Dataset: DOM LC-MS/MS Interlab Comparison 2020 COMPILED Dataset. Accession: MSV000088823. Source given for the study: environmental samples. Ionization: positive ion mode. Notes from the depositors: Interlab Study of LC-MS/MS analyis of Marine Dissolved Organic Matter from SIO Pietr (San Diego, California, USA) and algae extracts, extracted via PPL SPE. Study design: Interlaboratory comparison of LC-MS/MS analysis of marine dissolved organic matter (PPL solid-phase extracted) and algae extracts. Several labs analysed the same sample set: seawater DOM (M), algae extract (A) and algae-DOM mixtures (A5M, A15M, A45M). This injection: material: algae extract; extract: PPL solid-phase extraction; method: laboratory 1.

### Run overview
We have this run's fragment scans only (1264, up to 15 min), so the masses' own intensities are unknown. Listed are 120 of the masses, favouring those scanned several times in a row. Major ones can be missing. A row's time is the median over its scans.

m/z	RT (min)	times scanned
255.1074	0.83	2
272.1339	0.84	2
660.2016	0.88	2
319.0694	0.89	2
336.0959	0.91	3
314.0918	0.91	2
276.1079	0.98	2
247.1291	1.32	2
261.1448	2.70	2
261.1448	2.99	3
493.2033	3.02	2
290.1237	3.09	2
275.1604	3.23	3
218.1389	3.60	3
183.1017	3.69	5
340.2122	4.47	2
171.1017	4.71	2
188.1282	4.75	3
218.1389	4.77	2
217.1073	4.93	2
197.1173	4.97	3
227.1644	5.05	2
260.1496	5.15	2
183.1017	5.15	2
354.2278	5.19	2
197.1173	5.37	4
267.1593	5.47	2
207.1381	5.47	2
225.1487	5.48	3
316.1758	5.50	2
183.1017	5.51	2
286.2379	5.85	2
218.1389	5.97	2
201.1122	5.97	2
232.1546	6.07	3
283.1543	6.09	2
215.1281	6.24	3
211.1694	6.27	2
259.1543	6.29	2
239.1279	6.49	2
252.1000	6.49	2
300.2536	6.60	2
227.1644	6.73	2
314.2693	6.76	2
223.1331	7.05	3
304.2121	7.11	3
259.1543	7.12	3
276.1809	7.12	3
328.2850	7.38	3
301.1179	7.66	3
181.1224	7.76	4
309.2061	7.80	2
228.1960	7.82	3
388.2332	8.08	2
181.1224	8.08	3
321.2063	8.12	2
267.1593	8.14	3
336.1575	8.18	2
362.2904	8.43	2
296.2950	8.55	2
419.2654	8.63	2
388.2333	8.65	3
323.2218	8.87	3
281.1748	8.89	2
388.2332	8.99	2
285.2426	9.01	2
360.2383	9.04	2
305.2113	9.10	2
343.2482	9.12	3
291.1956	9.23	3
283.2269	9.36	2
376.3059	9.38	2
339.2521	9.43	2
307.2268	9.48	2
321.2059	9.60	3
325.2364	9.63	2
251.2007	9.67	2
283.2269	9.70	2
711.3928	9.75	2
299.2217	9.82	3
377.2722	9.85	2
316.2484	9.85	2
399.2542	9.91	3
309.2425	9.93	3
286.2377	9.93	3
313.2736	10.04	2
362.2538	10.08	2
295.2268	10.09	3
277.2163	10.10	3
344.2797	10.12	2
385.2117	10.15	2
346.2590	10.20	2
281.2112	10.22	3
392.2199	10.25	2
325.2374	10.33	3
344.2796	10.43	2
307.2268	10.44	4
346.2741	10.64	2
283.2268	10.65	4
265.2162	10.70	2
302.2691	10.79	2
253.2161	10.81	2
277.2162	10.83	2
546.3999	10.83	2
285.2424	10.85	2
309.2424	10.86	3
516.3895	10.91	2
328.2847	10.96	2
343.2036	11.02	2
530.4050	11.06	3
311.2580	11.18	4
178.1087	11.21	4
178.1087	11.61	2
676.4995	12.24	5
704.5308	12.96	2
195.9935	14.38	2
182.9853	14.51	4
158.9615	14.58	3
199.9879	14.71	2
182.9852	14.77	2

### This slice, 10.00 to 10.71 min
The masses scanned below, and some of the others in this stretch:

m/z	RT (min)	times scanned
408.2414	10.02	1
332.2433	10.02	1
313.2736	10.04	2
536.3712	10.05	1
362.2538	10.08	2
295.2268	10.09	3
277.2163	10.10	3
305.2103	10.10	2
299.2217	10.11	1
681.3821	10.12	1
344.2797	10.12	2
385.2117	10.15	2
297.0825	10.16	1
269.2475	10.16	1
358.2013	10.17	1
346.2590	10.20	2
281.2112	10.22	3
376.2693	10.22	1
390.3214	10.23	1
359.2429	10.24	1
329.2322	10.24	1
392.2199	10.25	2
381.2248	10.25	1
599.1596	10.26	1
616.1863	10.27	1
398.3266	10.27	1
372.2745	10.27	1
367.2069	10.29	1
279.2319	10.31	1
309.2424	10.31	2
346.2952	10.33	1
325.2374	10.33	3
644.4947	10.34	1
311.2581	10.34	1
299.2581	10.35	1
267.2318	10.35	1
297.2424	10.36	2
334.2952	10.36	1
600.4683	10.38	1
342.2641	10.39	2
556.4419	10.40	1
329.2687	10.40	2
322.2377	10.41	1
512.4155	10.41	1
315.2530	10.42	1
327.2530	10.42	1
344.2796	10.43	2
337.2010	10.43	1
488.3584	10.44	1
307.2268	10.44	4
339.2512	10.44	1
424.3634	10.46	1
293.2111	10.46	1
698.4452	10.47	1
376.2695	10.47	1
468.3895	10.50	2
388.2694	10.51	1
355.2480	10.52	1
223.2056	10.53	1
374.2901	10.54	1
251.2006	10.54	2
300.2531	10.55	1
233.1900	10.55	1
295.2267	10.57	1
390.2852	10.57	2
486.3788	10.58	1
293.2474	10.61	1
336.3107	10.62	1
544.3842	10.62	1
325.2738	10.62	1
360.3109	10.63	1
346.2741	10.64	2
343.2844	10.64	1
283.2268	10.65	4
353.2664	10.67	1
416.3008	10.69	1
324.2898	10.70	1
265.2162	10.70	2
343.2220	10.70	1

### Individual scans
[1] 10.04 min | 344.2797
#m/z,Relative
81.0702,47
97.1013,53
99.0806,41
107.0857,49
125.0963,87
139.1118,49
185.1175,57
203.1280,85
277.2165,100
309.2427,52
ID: C19H38NO4+; most likely C19H34O4 as [M+NH4]+. No structure assigned. (p = 0.85).
Annotated peaks:
m/z 309.2427 C19H33O3+ loss of H2O + NH3
m/z 277.2165 C18H29O2+
m/z 203.1280 C10H19O4+
m/z 185.1175 C10H17O3+
m/z 139.1118 C9H15O+
m/z 125.0963 C8H13O+
m/z 107.0857 C8H11+
m/z 99.0806 C6H11O+
m/z 97.1013 C7H13+
m/z 81.0702 C6H9+

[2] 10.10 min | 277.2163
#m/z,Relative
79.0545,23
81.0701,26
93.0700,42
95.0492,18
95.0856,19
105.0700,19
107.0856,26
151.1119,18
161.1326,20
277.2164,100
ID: Composition C18H29O2+; not identified further. (p = 1.00).
Annotated peaks:
m/z 277.2164 precursor
m/z 161.1326 C12H17+
m/z 151.1119 C10H15O+
m/z 107.0856 C8H11+
m/z 105.0700 C8H9+
m/z 95.0856 C7H11+
m/z 95.0492 C6H7O+
m/z 93.0700 C7H9+
m/z 81.0701 C6H9+
m/z 79.0545 C6H7+

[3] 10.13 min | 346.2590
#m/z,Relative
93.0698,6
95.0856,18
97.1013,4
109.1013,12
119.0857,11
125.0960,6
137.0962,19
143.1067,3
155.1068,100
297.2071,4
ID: C18H36NO5+; most likely C18H32O5 as [M+NH4]+. No structure assigned. (p = 0.85).
Annotated peaks:
m/z 297.2071 C17H29O4+
m/z 155.1068 C9H15O2+
m/z 137.0962 C9H13O+
m/z 125.0960 C8H13O+
m/z 119.0857 C9H11+
m/z 109.1013 C8H13+
m/z 97.1013 C7H13+
m/z 95.0856 C7H11+
m/z 93.0698 C7H9+

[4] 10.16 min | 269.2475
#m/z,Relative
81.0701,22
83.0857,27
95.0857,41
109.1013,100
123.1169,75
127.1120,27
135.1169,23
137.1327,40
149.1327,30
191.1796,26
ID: C17H33O2+; most likely C17H32O2 as [M+H]+. No structure assigned. (p = 0.83).
Annotated peaks:
m/z 191.1796 C14H23+
m/z 137.1327 C10H17+
m/z 135.1169 C10H15+
m/z 127.1120 C8H15O+
m/z 123.1169 C9H15+
m/z 109.1013 C8H13+
m/z 95.0857 C7H11+
m/z 83.0857 C6H11+
m/z 81.0701 C6H9+

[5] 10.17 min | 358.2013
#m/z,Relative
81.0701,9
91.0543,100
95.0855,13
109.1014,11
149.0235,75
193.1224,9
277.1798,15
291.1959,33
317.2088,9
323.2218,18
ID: Tentatively 1-O-butyl 2-O-(1-phenylpropyl) benzene-1,2-dicarboxylate, CCCCOC(=O)c1ccccc1C(=O)OC(CC)c1ccccc1 or a related isomer (C21H24O4, [M+NH4]+). (p = 0.51). Class: Benzene and substituted derivatives.
Candidates for C21H24O4 [M+NH4]+, with the chance of each:
1-O-butyl 2-O-(1-phenylpropyl) benzene-1,2-dicarboxylate, CCCCOC(=O)c1ccccc1C(=O)OC(CC)c1ccccc1, p=0.19
1-O-butyl 2-O-(3-phenylpropyl) benzene-1,2-dicarboxylate, CCCCOC(=O)c1ccccc1C(=O)OCCCc1ccccc1, p=0.04
something else, p=0.77
Annotated peaks:
m/z 291.1959 C18H27O3+ loss of C3HNO
m/z 277.1798 C17H25O3+ loss of C4H3NO
m/z 193.1224 C12H17O2+
m/z 149.0235 C8H5O3+
m/z 109.1014 C8H13+
m/z 95.0855 C7H11+
m/z 91.0543 C7H7+
m/z 81.0701 C6H9+

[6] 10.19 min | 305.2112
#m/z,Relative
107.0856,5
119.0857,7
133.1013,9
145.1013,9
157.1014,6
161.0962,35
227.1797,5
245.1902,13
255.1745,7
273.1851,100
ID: Composition C19H29O3+; not identified further. (p = 1.00).
Annotated peaks:
m/z 273.1851 C18H25O2+ loss of CH4O
m/z 255.1745 C18H23O+
m/z 245.1902 C17H25O+ loss of C2H4O2
m/z 227.1797 C17H23+ loss of C2H6O3
m/z 161.0962 C11H13O+
m/z 157.1014 C12H13+
m/z 145.1013 C11H13+
m/z 133.1013 C10H13+
m/z 119.0857 C9H11+
m/z 107.0856 C8H11+

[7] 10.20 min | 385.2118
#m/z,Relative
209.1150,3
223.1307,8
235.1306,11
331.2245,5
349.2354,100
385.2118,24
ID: C19H35ClNaO4+; most likely C19H35ClO4 as [M+Na]+. No structure assigned. (p = 0.86).
Annotated peaks:
m/z 385.2118 precursor
m/z 349.2354 C19H34NaO4+ loss of HCl
m/z 235.1306 C12H20NaO3+
m/z 223.1307 C11H20NaO3+

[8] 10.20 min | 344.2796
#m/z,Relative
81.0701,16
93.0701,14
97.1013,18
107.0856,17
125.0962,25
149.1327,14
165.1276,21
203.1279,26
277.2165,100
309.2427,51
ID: Composition C19H38NO4+; not identified further. (p = 1.00).
Annotated peaks:
m/z 309.2427 C19H33O3+ loss of H2O + NH3
m/z 277.2165 C18H29O2+
m/z 203.1279 C10H19O4+
m/z 165.1276 C11H17O+
m/z 149.1327 C11H17+
m/z 125.0962 C8H13O+
m/z 107.0856 C8H11+
m/z 97.1013 C7H13+
m/z 93.0701 C7H9+
m/z 81.0701 C6H9+

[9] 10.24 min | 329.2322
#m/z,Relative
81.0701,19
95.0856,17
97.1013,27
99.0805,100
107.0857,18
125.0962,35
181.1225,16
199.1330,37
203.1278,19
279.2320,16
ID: Comes out with scan 3, and together they fit one molecule, C18H32O5, as [M+NH4]+ there and [M+H]+ here. That would make the ion C18H33O5+.
Annotated peaks:
m/z 203.1278 C10H19O4+
m/z 199.1330 C11H19O3+
m/z 181.1225 C11H17O2+
m/z 125.0962 C8H13O+
m/z 107.0857 C8H11+
m/z 99.0805 C6H11O+
m/z 97.1013 C7H13+
m/z 95.0856 C7H11+
m/z 81.0701 C6H9+

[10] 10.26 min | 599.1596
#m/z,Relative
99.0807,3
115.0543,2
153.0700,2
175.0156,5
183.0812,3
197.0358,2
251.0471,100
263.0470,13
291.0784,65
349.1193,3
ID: Composition C30H33O9P2+; not identified further. (p = 0.98). Class: Organic phosphoric acids and derivatives.
Annotated peaks:
m/z 291.0784 C15H16O4P+
m/z 263.0470 C13H12O4P+
m/z 251.0471 C12H12O4P+
m/z 175.0156 C6H8O4P+

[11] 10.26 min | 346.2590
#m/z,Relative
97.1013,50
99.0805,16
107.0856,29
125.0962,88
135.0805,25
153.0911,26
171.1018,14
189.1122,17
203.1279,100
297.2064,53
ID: Composition C18H36NO5+; not identified further. (p = 0.99).
Annotated peaks:
m/z 297.2064 C17H29O4+
m/z 203.1279 C10H19O4+
m/z 189.1122 C9H17O4+
m/z 171.1018 C9H15O3+
m/z 153.0911 C9H13O2+
m/z 135.0805 C9H11O+
m/z 125.0962 C8H13O+
m/z 107.0856 C8H11+
m/z 99.0805 C6H11O+
m/z 97.1013 C7H13+

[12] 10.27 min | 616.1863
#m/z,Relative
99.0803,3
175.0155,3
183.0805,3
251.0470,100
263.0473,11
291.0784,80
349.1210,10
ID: Tentatively CC(COP(=O)(Oc1ccccc1)Oc1ccccc1)OC(C)COP(=O)(Oc1ccccc1)Oc1ccccc1 or a related isomer (C30H32O9P2, [M+NH4]+). (p = 0.51).
Candidates for C30H32O9P2 [M+NH4]+, with the chance of each:
CC(COP(=O)(Oc1ccccc1)Oc1ccccc1)OC(C)COP(=O)(Oc1ccccc1)Oc1ccccc1, p=0.11
O=P(OCCCOCCCOP(=O)(Oc1ccccc1)Oc1ccccc1)(Oc1ccccc1)Oc1ccccc1 (in silico), p=0.08
CC(COCC(C)OP(=O)(Oc1ccccc1)Oc1ccccc1)OP(=O)(Oc1ccccc1)Oc1ccccc1 (in silico), p=0.07
something else, p=0.74
Annotated peaks:
m/z 349.1210 C18H22O5P+
m/z 291.0784 C15H16O4P+
m/z 263.0473 C13H12O4P+
m/z 251.0470 C12H12O4P+

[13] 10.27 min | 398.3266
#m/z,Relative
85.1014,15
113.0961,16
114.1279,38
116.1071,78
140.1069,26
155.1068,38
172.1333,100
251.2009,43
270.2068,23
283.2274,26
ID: Best ion formula, uncertain: C23H44NO4+. (p = 0.77).
Annotated peaks:
m/z 283.2274 C17H31O3+
m/z 270.2068 C15H28NO3+
m/z 251.2009 C16H27O2+
m/z 172.1333 C9H18NO2+
m/z 155.1068 C9H15O2+
m/z 140.1069 C8H14NO+
m/z 116.1071 C6H14NO+
m/z 114.1279 C7H16N+
m/z 113.0961 C7H13O+
m/z 85.1014 C6H13+

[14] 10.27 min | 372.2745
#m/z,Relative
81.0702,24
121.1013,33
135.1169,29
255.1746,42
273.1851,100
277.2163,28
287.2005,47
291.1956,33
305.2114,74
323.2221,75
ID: C20H38NO5+; most likely C20H34O5 as [M+NH4]+. No structure assigned. (p = 0.99).
Annotated peaks:
m/z 323.2221 C19H31O4+
m/z 305.2114 C19H29O3+
m/z 291.1956 C18H27O3+
m/z 287.2005 C19H27O2+
m/z 277.2163 C18H29O2+
m/z 273.1851 C18H25O2+
m/z 255.1746 C18H23O+
m/z 135.1169 C10H15+
m/z 81.0702 C6H9+

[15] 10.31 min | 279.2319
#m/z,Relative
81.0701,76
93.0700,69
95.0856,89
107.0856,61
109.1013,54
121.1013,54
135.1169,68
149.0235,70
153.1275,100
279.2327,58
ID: Composition C18H31O2+; not identified further. Possibly formed in the source. (p = 1.00).
Annotated peaks:
m/z 279.2327 precursor
m/z 153.1275 C10H17O+
m/z 135.1169 C10H15+
m/z 109.1013 C8H13+
m/z 107.0856 C8H11+
m/z 95.0856 C7H11+
m/z 93.0700 C7H9+
m/z 81.0701 C6H9+

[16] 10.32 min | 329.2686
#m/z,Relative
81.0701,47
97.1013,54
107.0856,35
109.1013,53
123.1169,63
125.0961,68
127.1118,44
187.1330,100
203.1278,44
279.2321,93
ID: C19H37O4+; most likely C19H36O4 as [M+H]+. No structure assigned. (p = 0.86).
Annotated peaks:
m/z 279.2321 C18H31O2+
m/z 203.1278 C10H19O4+
m/z 187.1330 C10H19O3+
m/z 127.1118 C8H15O+
m/z 125.0961 C8H13O+
m/z 123.1169 C9H15+
m/z 109.1013 C8H13+
m/z 107.0856 C8H11+
m/z 97.1013 C7H13+
m/z 81.0701 C6H9+

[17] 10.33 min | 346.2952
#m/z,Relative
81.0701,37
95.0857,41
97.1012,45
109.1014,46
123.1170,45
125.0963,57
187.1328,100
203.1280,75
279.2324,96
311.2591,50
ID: Appears at about the same time as scan 16, and the two masses fit one molecule, C19H36O4, as [M+H]+ there and [M+NH4]+ here. The ion is then C19H40NO4+.
Annotated peaks:
m/z 311.2591 C19H35O3+ loss of H2O + NH3
m/z 279.2324 C18H31O2+
m/z 203.1280 C10H19O4+
m/z 187.1328 C10H19O3+
m/z 125.0963 C8H13O+
m/z 123.1170 C9H15+
m/z 109.1014 C8H13+
m/z 97.1012 C7H13+
m/z 95.0857 C7H11+
m/z 81.0701 C6H9+

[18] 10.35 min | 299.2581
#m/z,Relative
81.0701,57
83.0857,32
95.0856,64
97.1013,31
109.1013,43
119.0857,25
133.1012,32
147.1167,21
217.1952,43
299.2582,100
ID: Composition C18H35O3+; not identified further. (p = 1.00). Class: Fatty Acyls.
Annotated peaks:
m/z 299.2582 precursor
m/z 217.1952 C16H25+
m/z 147.1167 C11H15+
m/z 133.1012 C10H13+
m/z 119.0857 C9H11+
m/z 109.1013 C8H13+
m/z 97.1013 C7H13+
m/z 95.0856 C7H11+
m/z 83.0857 C6H11+
m/z 81.0701 C6H9+

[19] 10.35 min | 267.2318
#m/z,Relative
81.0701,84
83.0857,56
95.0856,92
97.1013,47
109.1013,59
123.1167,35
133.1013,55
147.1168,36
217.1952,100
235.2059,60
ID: Composition C17H31O2+; not identified further. (p = 1.00).
Annotated peaks:
m/z 235.2059 C16H27O+ loss of CH4O
m/z 217.1952 C16H25+
m/z 133.1013 C10H13+
m/z 123.1167 C9H15+
m/z 109.1013 C8H13+
m/z 97.1013 C7H13+
m/z 95.0856 C7H11+
m/z 83.0857 C6H11+
m/z 81.0701 C6H9+

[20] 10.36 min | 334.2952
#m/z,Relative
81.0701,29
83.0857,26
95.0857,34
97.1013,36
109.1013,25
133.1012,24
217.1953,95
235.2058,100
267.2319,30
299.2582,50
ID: Tentatively methyl 10-hydroxy-9-methoxyhexadecanoate, CCCCCCC(O)C(CCCCCCCC(=O)OC)OC or a related isomer (C18H36O4, [M+NH4]+). (p = 0.51).
Candidates for C18H36O4 [M+NH4]+, with the chance of each:
methyl 10-hydroxy-9-methoxyhexadecanoate, CCCCCCC(O)C(CCCCCCCC(=O)OC)OC, p=0.27
something else, p=0.73
Annotated peaks:
m/z 299.2582 C18H35O3+ loss of H2O + NH3
m/z 267.2319 C17H31O2+
m/z 235.2058 C16H27O+
m/z 217.1953 C16H25+
m/z 133.1012 C10H13+
m/z 109.1013 C8H13+
m/z 97.1013 C7H13+
m/z 95.0857 C7H11+
m/z 83.0857 C6H11+
m/z 81.0701 C6H9+

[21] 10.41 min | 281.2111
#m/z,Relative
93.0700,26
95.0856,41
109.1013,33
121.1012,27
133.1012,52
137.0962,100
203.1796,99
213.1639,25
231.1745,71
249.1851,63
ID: Composition C17H29O3+; not identified further. (p = 1.00).
Annotated peaks:
m/z 249.1851 C16H25O2+ loss of CH4O
m/z 231.1745 C16H23O+
m/z 213.1639 C16H21+
m/z 203.1796 C15H23+ loss of C2H6O3
m/z 137.0962 C9H13O+
m/z 133.1012 C10H13+
m/z 109.1013 C8H13+
m/z 95.0856 C7H11+
m/z 93.0700 C7H9+

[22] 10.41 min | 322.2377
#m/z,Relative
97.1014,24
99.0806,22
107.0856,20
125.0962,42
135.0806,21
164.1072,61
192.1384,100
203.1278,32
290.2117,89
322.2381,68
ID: C19H32NO3+; most likely C19H31NO3 as [M+H]+. No structure assigned. (p = 0.99). Class: Organooxygen compounds.
Annotated peaks:
m/z 322.2381 precursor
m/z 290.2117 C18H28NO2+ loss of CH4O
m/z 192.1384 C12H18NO+
m/z 164.1072 C10H14NO+
m/z 135.0806 C9H11O+
m/z 125.0962 C8H13O+
m/z 107.0856 C8H11+
m/z 99.0806 C6H11O+
m/z 97.1014 C7H13+

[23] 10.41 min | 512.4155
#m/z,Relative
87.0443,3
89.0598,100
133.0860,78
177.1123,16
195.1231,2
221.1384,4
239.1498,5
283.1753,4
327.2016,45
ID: C26H58NO8+; most likely C26H54O8 as [M+NH4]+. No structure assigned. (p = 0.96).
Annotated peaks:
m/z 327.2016 C14H31O8+
m/z 283.1753 C12H27O7+
m/z 239.1498 C10H23O6+
m/z 177.1123 C8H17O4+
m/z 133.0860 C6H13O3+
m/z 89.0598 C4H9O2+

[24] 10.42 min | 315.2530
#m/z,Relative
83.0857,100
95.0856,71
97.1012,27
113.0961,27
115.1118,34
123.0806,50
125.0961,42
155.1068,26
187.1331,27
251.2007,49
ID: C18H35O4+; most likely C18H34O4 as [M+H]+. No structure assigned. (p = 0.87).
Annotated peaks:
m/z 251.2007 C16H27O2+
m/z 187.1331 C10H19O3+
m/z 155.1068 C9H15O2+
m/z 125.0961 C8H13O+
m/z 123.0806 C8H11O+
m/z 115.1118 C7H15O+
m/z 113.0961 C7H13O+
m/z 97.1012 C7H13+
m/z 95.0856 C7H11+
m/z 83.0857 C6H11+

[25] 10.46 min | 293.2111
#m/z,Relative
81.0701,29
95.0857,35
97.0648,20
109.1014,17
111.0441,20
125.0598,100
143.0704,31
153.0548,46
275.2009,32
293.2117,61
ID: Composition C18H29O3+; not identified further. (p = 1.00).
Annotated peaks:
m/z 293.2117 precursor
m/z 275.2009 C18H27O2+ loss of H2O
m/z 153.0548 C8H9O3+
m/z 143.0704 C7H11O3+
m/z 125.0598 C7H9O2+
m/z 111.0441 C6H7O2+
m/z 109.1014 C8H13+
m/z 97.0648 C6H9O+
m/z 95.0857 C7H11+
m/z 81.0701 C6H9+

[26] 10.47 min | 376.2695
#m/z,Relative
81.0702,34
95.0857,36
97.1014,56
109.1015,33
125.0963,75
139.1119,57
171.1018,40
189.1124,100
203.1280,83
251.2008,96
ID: Composition C19H38NO6+; not identified further. (p = 0.95).
Annotated peaks:
m/z 251.2008 C16H27O2+
m/z 203.1280 C10H19O4+
m/z 189.1124 C9H17O4+
m/z 171.1018 C9H15O3+
m/z 139.1119 C9H15O+
m/z 125.0963 C8H13O+
m/z 109.1015 C8H13+
m/z 97.1014 C7H13+
m/z 95.0857 C7H11+
m/z 81.0702 C6H9+

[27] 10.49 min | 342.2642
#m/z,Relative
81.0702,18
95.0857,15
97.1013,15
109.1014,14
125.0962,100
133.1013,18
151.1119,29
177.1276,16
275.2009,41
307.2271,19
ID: Composition C19H36NO4+; not identified further. (p = 0.99).
Annotated peaks:
m/z 307.2271 C19H31O3+ loss of H2O + NH3
m/z 275.2009 C18H27O2+
m/z 177.1276 C12H17O+
m/z 151.1119 C10H15O+
m/z 133.1013 C10H13+
m/z 125.0962 C8H13O+
m/z 109.1014 C8H13+
m/z 97.1013 C7H13+
m/z 95.0857 C7H11+
m/z 81.0702 C6H9+

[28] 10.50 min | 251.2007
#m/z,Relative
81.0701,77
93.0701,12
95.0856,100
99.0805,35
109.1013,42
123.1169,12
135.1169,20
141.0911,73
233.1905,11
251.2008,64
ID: Composition C16H27O2+; not identified further. (p = 1.00).
Annotated peaks:
m/z 251.2008 precursor
m/z 233.1905 C16H25O+ loss of H2O
m/z 141.0911 C8H13O2+
m/z 135.1169 C10H15+
m/z 123.1169 C9H15+
m/z 109.1013 C8H13+
m/z 99.0805 C6H11O+
m/z 95.0856 C7H11+
m/z 93.0701 C7H9+
m/z 81.0701 C6H9+

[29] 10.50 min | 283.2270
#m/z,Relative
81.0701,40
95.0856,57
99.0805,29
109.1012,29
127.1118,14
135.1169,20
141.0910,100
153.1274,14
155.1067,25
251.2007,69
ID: Composition C17H31O3+; not identified further. (p = 0.98).
Annotated peaks:
m/z 251.2007 C16H27O2+ loss of CH4O
m/z 155.1067 C9H15O2+
m/z 153.1274 C10H17O+
m/z 141.0910 C8H13O2+
m/z 135.1169 C10H15+
m/z 127.1118 C8H15O+
m/z 109.1012 C8H13+
m/z 99.0805 C6H11O+
m/z 95.0856 C7H11+
m/z 81.0701 C6H9+

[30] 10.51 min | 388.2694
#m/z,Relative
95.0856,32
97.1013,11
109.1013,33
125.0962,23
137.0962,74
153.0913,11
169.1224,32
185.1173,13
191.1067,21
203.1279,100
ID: C20H38NO6+; most likely C20H34O6 as [M+NH4]+. No structure assigned. (p = 0.97).
Annotated peaks:
m/z 203.1279 C10H19O4+
m/z 191.1067 C12H15O2+
m/z 185.1173 C10H17O3+
m/z 169.1224 C10H17O2+
m/z 153.0913 C9H13O2+
m/z 137.0962 C9H13O+
m/z 125.0962 C8H13O+
m/z 109.1013 C8H13+
m/z 97.1013 C7H13+
m/z 95.0856 C7H11+

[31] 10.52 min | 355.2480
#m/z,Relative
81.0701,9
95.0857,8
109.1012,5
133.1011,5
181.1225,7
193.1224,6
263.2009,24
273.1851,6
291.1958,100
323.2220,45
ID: Composition C20H35O5+; not identified further. (p = 1.00).
Annotated peaks:
m/z 323.2220 C19H31O4+ loss of CH4O
m/z 291.1958 C18H27O3+
m/z 273.1851 C18H25O2+
m/z 263.2009 C17H27O2+ loss of C3H8O3
m/z 193.1224 C12H17O2+
m/z 181.1225 C11H17O2+
m/z 133.1011 C10H13+
m/z 109.1012 C8H13+
m/z 95.0857 C7H11+
m/z 81.0701 C6H9+

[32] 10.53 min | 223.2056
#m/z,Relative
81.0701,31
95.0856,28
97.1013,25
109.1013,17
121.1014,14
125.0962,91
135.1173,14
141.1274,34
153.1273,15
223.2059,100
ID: Composition C15H27O+; not identified further. (p = 1.00).
Annotated peaks:
m/z 223.2059 precursor
m/z 153.1273 C10H17O+ loss of C5H10
m/z 141.1274 C9H17O+ loss of C6H10
m/z 135.1173 C10H15+ loss of C5H12O
m/z 125.0962 C8H13O+ loss of C7H14
m/z 109.1013 C8H13+
m/z 97.1013 C7H13+
m/z 95.0856 C7H11+
m/z 81.0701 C6H9+

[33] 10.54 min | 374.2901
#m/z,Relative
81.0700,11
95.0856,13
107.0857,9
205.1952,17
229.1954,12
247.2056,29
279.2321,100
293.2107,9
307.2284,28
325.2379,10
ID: C20H40NO5+; most likely C20H36O5 as [M+NH4]+. No structure assigned. (p = 0.98).
Annotated peaks:
m/z 325.2379 C19H33O4+
m/z 293.2107 C18H29O3+
m/z 279.2321 C18H31O2+
m/z 247.2056 C17H27O+
m/z 229.1954 C17H25+
m/z 205.1952 C15H25+
m/z 107.0857 C8H11+
m/z 95.0856 C7H11+
m/z 81.0700 C6H9+

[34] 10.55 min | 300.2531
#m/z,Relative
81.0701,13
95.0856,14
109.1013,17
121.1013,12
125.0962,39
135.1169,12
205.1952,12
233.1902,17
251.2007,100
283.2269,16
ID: Composition C17H34NO3+; not identified further. (p = 1.00).
Annotated peaks:
m/z 283.2269 C17H31O3+ loss of NH3
m/z 251.2007 C16H27O2+
m/z 233.1902 C16H25O+
m/z 205.1952 C15H25+
m/z 135.1169 C10H15+
m/z 125.0962 C8H13O+
m/z 109.1013 C8H13+
m/z 95.0856 C7H11+
m/z 81.0701 C6H9+

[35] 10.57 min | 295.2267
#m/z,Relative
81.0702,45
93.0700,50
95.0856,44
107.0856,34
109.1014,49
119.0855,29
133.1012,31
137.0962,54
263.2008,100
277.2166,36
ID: Composition C18H31O3+; not identified further. (p = 1.00).
Annotated peaks:
m/z 277.2166 C18H29O2+ loss of H2O
m/z 263.2008 C17H27O2+ loss of CH4O
m/z 137.0962 C9H13O+
m/z 133.1012 C10H13+
m/z 119.0855 C9H11+
m/z 109.1014 C8H13+
m/z 107.0856 C8H11+
m/z 95.0856 C7H11+
m/z 93.0700 C7H9+
m/z 81.0702 C6H9+

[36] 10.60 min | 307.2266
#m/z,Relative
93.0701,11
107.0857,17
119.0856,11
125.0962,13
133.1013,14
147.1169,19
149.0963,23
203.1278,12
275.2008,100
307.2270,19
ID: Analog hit: FA 18:2;O3 | [M+H-2H2O]+ | delta +14.0157 | +CH2. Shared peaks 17, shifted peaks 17. Ion formula C19H31O3+. Probably one more CH2 (methylated form or homolog); the site is not known. The link is tentative.
Annotated peaks:
m/z 307.2270 precursor
m/z 275.2008 C18H27O2+ loss of CH4O
m/z 149.0963 C10H13O+
m/z 147.1169 C11H15+
m/z 133.1013 C10H13+
m/z 125.0962 C8H13O+
m/z 119.0856 C9H11+
m/z 107.0857 C8H11+
m/z 93.0701 C7H9+

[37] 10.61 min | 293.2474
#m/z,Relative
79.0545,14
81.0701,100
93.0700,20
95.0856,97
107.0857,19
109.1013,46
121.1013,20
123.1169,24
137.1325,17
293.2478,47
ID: Composition C19H33O2+; not identified further. (p = 1.00).
Annotated peaks:
m/z 293.2478 precursor
m/z 137.1325 C10H17+
m/z 123.1169 C9H15+
m/z 109.1013 C8H13+
m/z 107.0857 C8H11+
m/z 95.0856 C7H11+
m/z 93.0700 C7H9+
m/z 81.0701 C6H9+
m/z 79.0545 C6H7+

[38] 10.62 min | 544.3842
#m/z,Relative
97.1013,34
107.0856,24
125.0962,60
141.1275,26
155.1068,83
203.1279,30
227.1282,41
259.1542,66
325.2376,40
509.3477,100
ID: C29H54NO8+; most likely C29H50O8 as [M+NH4]+. No structure assigned. (p = 0.98).
Annotated peaks:
m/z 509.3477 C29H49O7+ loss of H2O + NH3
m/z 325.2376 C19H33O4+
m/z 259.1542 C13H23O5+
m/z 227.1282 C12H19O4+
m/z 203.1279 C10H19O4+
m/z 155.1068 C9H15O2+
m/z 141.1275 C9H17O+
m/z 125.0962 C8H13O+
m/z 107.0856 C8H11+
m/z 97.1013 C7H13+

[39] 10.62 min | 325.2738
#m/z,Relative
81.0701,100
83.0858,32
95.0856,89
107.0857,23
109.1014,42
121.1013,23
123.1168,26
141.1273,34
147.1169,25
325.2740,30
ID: Composition C20H37O3+; not identified further. (p = 0.99).
Annotated peaks:
m/z 325.2740 precursor
m/z 147.1169 C11H15+
m/z 141.1273 C9H17O+
m/z 123.1168 C9H15+
m/z 109.1014 C8H13+
m/z 107.0857 C8H11+
m/z 95.0856 C7H11+
m/z 83.0858 C6H11+
m/z 81.0701 C6H9+

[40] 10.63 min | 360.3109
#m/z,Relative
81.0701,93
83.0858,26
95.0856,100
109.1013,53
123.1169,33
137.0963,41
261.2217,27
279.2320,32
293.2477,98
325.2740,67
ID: C20H42NO4+; most likely C20H38O4 as [M+NH4]+. No structure assigned. (p = 0.95). Class: Fatty Acyls.
Annotated peaks:
m/z 325.2740 C20H37O3+ loss of H2O + NH3
m/z 293.2477 C19H33O2+
m/z 279.2320 C18H31O2+
m/z 261.2217 C18H29O+
m/z 137.0963 C9H13O+
m/z 123.1169 C9H15+
m/z 109.1013 C8H13+
m/z 95.0856 C7H11+
m/z 83.0858 C6H11+
m/z 81.0701 C6H9+

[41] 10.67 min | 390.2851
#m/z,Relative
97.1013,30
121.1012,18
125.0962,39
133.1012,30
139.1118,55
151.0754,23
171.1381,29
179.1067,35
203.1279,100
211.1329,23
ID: C20H40NO6+; most likely C20H36O6 as [M+NH4]+. No structure assigned. (p = 0.95).
Annotated peaks:
m/z 211.1329 C12H19O3+
m/z 203.1279 C10H19O4+
m/z 179.1067 C11H15O2+
m/z 171.1381 C10H19O2+
m/z 151.0754 C9H11O2+
m/z 139.1118 C9H15O+
m/z 133.1012 C10H13+
m/z 125.0962 C8H13O+
m/z 97.1013 C7H13+

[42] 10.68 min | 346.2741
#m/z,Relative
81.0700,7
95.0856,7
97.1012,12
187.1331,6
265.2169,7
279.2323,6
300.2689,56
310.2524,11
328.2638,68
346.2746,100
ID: Composition C22H36NO2+; not identified further. (p = 1.00).
Annotated peaks:
m/z 346.2746 precursor
m/z 328.2638 C22H34NO+ loss of H2O
m/z 310.2524 C22H32N+ loss of 2 H2O
m/z 300.2689 C21H34N+ loss of CH2O2
m/z 279.2323 C18H31O2+ loss of C4H5N
m/z 265.2169 C17H29O2+ loss of C5H7N
m/z 97.1012 C7H13+
m/z 95.0856 C7H11+
m/z 81.0700 C6H9+

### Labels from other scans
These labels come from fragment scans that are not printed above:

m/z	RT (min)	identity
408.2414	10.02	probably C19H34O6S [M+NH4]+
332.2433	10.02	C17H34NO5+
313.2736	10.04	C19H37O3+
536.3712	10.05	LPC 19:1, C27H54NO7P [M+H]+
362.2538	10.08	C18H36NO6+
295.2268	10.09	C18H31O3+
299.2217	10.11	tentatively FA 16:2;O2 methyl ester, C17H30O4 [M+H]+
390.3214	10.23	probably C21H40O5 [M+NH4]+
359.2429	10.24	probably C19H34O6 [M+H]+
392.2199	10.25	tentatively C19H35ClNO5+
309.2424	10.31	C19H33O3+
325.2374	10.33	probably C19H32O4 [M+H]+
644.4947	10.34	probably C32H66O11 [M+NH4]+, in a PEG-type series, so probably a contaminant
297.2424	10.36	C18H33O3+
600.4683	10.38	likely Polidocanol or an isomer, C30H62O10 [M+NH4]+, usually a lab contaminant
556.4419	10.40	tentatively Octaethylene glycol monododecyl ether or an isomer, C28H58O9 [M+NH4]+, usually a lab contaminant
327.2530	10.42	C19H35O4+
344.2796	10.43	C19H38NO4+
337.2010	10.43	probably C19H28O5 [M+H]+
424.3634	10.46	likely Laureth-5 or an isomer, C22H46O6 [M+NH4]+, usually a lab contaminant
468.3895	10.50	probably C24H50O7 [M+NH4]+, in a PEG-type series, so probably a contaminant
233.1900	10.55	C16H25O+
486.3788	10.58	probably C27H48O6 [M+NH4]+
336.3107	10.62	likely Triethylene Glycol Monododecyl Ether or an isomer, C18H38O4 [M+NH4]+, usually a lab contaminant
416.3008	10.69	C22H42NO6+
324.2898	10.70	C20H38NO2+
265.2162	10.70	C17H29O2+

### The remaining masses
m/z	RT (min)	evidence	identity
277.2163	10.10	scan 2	C18H29O2+
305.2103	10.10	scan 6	C19H29O3+
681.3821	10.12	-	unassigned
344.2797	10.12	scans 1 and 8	probably C19H34O4 [M+NH4]+
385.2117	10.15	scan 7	probably C19H35ClO4 [M+Na]+
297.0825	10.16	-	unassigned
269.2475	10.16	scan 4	probably C17H32O2 [M+H]+
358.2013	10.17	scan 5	tentatively 1-O-butyl 2-O-(1-phenylpropyl) benzene-1,2-dicarboxylate or an isomer, C21H24O4 [M+NH4]+, usually a lab contaminant
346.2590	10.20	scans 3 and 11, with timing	probably [M+NH4]+ of the molecule that gives 329.2322 (C18H32O5)
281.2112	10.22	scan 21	C17H29O3+
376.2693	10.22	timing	probably [M+NH4]+ of the molecule that gives 359.2429 (C19H34O6)
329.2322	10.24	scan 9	probably C18H32O5 [M+H]+
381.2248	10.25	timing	probably [M+Na]+ of the molecule that gives 359.2429 (C19H34O6)
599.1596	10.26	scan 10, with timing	probably [M+H]+ of the molecule that gives 616.1863 (C30H32O9P2), usually a lab contaminant
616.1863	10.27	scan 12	tentatively CC(COP(=O)(Oc1ccccc1)Oc1ccccc1)OC(C)COP(=O)(Oc1ccccc1)Oc1ccccc1 or an isomer, C30H32O9P2 [M+NH4]+, usually a lab contaminant
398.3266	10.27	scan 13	tentatively C23H44NO4+
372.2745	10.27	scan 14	probably C20H34O5 [M+NH4]+
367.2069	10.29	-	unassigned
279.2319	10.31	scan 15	C18H31O2+
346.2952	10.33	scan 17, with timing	probably [M+NH4]+ of the molecule that gives 329.2687 (C19H36O4)
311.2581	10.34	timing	probably [M+H-H2O]+ of the molecule that gives 329.2687 (C19H36O4)
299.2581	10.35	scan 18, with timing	probably [M+H-H2O]+ of the molecule that gives 334.2952 (tentatively methyl 10-hydroxy-9-methoxyhexadecanoate or an isomer)
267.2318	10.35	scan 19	C17H31O2+
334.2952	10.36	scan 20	tentatively methyl 10-hydroxy-9-methoxyhexadecanoate or an isomer, C18H36O4 [M+NH4]+
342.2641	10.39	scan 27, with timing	probably [M+NH4]+ of the molecule that gives 325.2374 (C19H32O4)
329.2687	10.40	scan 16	probably C19H36O4 [M+H]+
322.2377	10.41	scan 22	probably C19H31NO3 [M+H]+
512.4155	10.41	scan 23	probably C26H54O8 [M+NH4]+, in a PEG-type series, so probably a contaminant
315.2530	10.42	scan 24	probably C18H34O4 [M+H]+
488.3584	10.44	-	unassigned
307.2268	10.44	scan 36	C19H31O3+
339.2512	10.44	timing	probably [M+Na]+ of the molecule that gives 334.2952 (tentatively methyl 10-hydroxy-9-methoxyhexadecanoate or an isomer)
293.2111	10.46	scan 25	C18H29O3+
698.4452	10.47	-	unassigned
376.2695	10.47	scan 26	C19H38NO6+
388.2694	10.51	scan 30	probably C20H34O6 [M+NH4]+
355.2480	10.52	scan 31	C20H35O5+
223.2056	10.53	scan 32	C15H27O+
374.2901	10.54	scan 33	probably C20H36O5 [M+NH4]+
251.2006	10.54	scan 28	C16H27O2+
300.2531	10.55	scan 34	C17H34NO3+
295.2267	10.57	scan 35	C18H31O3+
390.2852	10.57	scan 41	probably C20H36O6 [M+NH4]+
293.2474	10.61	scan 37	C19H33O2+
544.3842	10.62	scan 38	probably C29H50O8 [M+NH4]+
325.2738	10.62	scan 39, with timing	probably [M+H-H2O]+ of the molecule that gives 360.3109 (C20H38O4)
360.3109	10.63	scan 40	probably C20H38O4 [M+NH4]+
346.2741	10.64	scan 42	C22H36NO2+
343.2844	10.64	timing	probably [M+H]+ of the molecule that gives 360.3109 (C20H38O4)
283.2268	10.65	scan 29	C17H31O3+
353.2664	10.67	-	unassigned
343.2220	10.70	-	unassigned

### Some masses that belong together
- At 10.24 min, 3 masses probably come from one molecule, C19H34O6: 359.2429 [M+H]+, 381.2248 [M+Na]+ and 376.2693 [M+NH4]+.
- At 10.24 min, 2 masses probably come from one molecule, C18H32O5: 329.2322 [M+H]+ and 346.2590 [M+NH4]+.
- At 10.27 min, 2 masses probably come from one molecule, tentatively CC(COP(=O)(Oc1ccccc1)Oc1ccccc1)OC(C)COP(=O)(Oc1ccccc1)Oc1ccccc1 or an isomer (C30H32O9P2), usually a lab contaminant: 616.1863 [M+NH4]+ and 599.1596 [M+H]+.
- At 10.33 min, 2 masses probably come from one molecule, C19H32O4: 325.2374 [M+H]+ and 342.2641 [M+NH4]+.
- At 10.36 min, 3 masses probably come from one molecule, tentatively methyl 10-hydroxy-9-methoxyhexadecanoate or an isomer (C18H36O4): 334.2952 [M+NH4]+, 339.2512 [M+Na]+ and 299.2581 [M+H-H2O]+.
- At 10.40 min, 3 masses probably come from one molecule, C19H36O4: 329.2687 [M+H]+, 346.2952 [M+NH4]+ and 311.2581 [M+H-H2O]+.
- At 10.63 min, 3 masses probably come from one molecule, C20H38O4: 360.3109 [M+NH4]+, 343.2844 [M+H]+ and 325.2738 [M+H-H2O]+.